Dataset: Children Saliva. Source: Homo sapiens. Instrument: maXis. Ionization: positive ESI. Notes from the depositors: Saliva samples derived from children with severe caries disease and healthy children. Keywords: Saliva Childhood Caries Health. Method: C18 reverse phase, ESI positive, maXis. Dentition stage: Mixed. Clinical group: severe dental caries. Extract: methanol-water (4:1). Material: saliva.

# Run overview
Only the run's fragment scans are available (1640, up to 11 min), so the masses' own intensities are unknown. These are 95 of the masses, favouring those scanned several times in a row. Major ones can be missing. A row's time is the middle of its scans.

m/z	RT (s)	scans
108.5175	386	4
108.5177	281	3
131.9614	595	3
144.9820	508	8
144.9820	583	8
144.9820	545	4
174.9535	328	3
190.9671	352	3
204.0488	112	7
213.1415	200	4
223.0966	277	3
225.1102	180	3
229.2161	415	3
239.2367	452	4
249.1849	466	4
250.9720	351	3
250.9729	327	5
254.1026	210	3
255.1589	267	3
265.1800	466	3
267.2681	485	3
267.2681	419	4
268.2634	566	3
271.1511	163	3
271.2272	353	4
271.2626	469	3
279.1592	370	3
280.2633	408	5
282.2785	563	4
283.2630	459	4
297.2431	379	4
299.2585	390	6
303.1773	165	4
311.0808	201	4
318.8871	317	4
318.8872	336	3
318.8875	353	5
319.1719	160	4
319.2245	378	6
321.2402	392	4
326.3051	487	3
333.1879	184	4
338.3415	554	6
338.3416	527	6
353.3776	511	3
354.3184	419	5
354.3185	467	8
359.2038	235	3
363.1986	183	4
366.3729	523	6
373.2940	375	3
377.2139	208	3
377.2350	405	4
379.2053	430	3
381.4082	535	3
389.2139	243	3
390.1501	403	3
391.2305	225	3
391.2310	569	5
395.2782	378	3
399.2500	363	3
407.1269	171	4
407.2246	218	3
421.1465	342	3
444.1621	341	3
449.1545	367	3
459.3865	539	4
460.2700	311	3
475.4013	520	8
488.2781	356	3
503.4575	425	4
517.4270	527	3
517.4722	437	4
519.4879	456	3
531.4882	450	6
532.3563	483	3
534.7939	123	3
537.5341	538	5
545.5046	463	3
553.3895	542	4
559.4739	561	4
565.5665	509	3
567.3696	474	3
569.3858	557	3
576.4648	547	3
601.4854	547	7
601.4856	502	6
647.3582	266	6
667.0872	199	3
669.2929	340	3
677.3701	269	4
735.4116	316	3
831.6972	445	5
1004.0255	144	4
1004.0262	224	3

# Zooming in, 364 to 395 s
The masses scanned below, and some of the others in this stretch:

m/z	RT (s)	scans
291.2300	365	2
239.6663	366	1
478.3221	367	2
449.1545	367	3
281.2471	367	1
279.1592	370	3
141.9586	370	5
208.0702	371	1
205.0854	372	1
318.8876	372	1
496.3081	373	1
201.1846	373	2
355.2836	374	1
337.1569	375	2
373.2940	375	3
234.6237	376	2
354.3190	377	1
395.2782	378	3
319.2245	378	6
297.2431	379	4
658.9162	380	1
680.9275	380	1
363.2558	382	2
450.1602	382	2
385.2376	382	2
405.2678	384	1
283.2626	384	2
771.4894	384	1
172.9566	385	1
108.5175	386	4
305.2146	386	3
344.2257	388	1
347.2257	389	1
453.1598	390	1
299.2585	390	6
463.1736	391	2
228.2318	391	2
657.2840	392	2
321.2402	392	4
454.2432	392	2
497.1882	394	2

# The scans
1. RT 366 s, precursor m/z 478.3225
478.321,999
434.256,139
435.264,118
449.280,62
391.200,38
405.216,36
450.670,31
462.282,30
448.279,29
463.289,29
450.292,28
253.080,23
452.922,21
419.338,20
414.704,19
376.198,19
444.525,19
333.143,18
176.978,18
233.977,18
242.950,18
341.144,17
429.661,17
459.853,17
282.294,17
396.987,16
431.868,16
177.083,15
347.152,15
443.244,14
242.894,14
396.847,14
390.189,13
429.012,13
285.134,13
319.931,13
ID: Likely formula C33H39N3 ([M+H]+, ion C33H40N3+).

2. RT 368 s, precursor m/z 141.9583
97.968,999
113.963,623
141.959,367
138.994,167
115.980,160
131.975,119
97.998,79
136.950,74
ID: Reads as inorganic or metal-containing ion.

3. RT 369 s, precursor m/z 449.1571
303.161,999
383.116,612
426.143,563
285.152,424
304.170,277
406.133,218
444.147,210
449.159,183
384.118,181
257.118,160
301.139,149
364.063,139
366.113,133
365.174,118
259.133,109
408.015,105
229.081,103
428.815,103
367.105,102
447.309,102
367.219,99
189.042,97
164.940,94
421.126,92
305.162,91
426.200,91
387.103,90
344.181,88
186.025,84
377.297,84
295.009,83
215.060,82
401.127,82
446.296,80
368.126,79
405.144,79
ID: Tentative composition C24H26NaO7+.

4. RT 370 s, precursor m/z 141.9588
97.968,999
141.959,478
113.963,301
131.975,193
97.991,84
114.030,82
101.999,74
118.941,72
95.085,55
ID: Reads as inorganic or metal-containing ion.

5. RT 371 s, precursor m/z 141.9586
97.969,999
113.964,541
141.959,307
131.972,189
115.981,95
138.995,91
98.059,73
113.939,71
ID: Reads as inorganic or metal-containing ion.

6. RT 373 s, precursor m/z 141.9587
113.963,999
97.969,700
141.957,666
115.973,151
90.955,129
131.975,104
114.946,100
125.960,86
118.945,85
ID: Reads as inorganic or metal-containing ion.

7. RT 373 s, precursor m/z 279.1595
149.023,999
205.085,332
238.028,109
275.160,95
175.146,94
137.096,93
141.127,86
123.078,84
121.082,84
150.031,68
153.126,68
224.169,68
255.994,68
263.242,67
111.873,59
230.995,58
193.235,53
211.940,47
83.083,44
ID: Tentatively Dibutyl phthalate, CCCCOC(=O)c1ccccc1C(=O)OCCCC or a related isomer (C16H22O4, [M+H]+). Class: Benzene and substituted derivatives.
Peaks:
205.085 = C12H13O3+ loss of C4H10O
153.126 = C10H17O+
149.023 = C8H5O3+
141.127 = C9H17O+
137.096 = C9H13O+
Ranked candidates for C16H22O4 [M+H]+:
Dibutyl phthalate, CCCCOC(=O)c1ccccc1C(=O)OCCCC, p=30%
Butyl isobutyl phthalate, CCCCOC(=O)c1ccccc1C(=O)OCC(C)C, p=17%
something else, p=53%

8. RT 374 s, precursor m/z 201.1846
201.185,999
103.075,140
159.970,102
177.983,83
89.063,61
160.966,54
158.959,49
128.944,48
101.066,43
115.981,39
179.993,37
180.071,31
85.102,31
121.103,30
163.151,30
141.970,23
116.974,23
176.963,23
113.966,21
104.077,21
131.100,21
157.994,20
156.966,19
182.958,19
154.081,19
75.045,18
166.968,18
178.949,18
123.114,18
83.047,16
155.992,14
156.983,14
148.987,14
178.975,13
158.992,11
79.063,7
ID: Tentative composition C12H25O2+.

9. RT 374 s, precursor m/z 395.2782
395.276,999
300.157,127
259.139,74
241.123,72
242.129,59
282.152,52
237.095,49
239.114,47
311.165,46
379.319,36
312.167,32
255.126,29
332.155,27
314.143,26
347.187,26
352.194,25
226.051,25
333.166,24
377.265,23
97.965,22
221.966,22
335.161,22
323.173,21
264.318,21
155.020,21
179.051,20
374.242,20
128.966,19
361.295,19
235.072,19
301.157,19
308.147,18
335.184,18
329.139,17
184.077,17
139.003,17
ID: Tentative composition C21H40NaO5+. This ion alone may not settle the call.

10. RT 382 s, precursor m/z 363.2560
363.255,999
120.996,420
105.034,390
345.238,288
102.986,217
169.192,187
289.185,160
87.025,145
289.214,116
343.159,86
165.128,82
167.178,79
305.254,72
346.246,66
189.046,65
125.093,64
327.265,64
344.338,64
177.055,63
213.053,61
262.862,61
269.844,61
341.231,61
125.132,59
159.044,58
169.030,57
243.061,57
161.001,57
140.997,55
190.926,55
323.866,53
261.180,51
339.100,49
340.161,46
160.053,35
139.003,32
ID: Tentative composition C19H39O4S+. A better scan would help confirm this.

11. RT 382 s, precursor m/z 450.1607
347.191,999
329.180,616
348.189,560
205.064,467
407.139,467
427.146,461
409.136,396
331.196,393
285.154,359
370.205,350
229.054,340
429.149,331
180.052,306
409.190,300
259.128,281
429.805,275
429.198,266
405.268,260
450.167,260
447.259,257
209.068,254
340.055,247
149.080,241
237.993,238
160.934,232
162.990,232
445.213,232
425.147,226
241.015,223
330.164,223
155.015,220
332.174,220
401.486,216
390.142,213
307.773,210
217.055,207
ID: Precursor loses SO3 to 370.205.

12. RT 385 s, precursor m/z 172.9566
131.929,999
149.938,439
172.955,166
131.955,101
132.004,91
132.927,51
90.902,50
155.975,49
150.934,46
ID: Reads as inorganic or metal-containing ion.

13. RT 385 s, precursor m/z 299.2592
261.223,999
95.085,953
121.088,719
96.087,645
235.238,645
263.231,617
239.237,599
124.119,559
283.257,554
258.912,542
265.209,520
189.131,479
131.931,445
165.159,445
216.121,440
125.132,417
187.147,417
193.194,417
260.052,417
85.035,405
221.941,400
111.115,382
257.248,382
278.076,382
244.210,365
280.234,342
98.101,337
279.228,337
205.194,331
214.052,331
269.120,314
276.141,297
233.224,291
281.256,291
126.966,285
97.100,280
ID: Precursor loses C2H2O to 257.248, C2H4O2 to 239.237. Low-mass fragments fit 125.132 C9H17+.

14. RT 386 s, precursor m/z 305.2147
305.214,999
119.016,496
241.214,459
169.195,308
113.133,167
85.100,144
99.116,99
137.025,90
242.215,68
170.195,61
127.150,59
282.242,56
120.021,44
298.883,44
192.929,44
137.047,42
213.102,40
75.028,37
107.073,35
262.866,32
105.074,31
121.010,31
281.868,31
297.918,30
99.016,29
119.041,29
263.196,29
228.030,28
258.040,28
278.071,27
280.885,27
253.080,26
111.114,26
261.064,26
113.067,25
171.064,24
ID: Likely formula C16H32O3S ([M+H]+, ion C16H33O3S+). A better scan would help confirm this.
Peaks:
305.214 = C16H33O3S+ precursor
169.195 = C12H25+
119.016 = C4H7O2S+
113.133 = C8H17+
105.074 = C5H13S+
99.116 = C7H15+
85.100 = C6H13+

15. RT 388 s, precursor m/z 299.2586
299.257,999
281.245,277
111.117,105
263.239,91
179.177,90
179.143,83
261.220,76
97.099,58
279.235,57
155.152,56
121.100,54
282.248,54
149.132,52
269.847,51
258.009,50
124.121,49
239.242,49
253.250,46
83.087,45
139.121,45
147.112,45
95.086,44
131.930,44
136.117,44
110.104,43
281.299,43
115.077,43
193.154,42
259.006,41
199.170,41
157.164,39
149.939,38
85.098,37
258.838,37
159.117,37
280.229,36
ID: Ion formula C18H35O3+; adduct and structure open.

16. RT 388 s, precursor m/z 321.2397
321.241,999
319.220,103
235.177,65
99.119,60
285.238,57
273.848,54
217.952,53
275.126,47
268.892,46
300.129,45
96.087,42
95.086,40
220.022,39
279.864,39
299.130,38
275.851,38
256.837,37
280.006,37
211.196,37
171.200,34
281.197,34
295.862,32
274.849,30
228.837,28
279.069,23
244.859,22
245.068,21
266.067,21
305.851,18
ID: Ion formula C18H34NaO3+; adduct and structure open. This ion alone may not settle the call.

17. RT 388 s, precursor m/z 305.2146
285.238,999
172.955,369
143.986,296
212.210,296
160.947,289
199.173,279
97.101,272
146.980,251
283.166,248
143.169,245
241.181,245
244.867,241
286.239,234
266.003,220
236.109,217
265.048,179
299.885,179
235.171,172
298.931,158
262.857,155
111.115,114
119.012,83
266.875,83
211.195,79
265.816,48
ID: Ion formula C16H33O3S+; adduct and structure open. A better scan would help confirm this. Much of the strong signal is not assigned to this ion.

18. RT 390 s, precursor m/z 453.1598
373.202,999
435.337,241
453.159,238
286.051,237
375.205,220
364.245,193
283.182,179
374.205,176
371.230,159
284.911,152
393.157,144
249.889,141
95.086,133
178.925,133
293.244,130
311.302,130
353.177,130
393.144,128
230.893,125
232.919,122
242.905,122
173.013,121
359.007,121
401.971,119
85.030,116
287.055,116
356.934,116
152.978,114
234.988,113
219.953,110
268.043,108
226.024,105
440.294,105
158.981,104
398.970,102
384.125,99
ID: Precursor loses SO3 to 373.202. Low-mass fragments fit 95.086 C7H11+.

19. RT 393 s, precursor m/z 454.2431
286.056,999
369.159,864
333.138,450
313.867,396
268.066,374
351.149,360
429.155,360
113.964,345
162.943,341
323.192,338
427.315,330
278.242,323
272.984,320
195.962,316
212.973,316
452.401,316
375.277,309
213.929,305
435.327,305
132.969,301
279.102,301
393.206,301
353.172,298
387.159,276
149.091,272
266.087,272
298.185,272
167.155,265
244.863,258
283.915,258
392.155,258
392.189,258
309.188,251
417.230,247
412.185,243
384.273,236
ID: Low-mass fragments fit 167.155 C10H19N2+, 149.091 C5H13N2O3+.

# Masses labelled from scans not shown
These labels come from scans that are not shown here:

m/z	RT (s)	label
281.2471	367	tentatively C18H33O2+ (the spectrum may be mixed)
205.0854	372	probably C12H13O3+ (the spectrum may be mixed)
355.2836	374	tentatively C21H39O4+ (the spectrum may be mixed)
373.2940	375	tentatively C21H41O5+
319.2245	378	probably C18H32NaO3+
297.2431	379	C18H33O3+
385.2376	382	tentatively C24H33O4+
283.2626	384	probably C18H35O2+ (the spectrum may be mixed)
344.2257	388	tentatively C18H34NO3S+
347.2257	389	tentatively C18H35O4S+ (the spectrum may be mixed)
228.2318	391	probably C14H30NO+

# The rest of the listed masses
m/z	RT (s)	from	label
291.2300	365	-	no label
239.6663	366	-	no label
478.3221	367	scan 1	probably C33H39N3 [M+H]+
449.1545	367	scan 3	tentatively C24H26NaO7+
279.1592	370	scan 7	tentatively Dibutyl phthalate or an isomer, C16H22O4 [M+H]+, usually a lab contaminant
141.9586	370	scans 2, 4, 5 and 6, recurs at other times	probably an inorganic or metal-containing ion (perhaps background, or a peak's tail)
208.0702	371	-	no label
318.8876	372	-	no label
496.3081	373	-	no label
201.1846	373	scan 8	tentatively C12H25O2+
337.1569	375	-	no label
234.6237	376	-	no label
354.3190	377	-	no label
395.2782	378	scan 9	tentatively C21H40NaO5+
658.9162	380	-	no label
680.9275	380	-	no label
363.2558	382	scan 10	tentatively C19H39O4S+
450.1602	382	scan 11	no label
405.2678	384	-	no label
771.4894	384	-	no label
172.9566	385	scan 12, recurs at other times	probably an inorganic or metal-containing ion (perhaps background, or a peak's tail)
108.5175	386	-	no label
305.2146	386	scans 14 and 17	probably C16H32O3S [M+H]+
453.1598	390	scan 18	no label
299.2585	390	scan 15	probably C18H35O3+
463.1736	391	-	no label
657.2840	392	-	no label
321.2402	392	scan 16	probably C18H34NaO3+
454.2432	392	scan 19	no label
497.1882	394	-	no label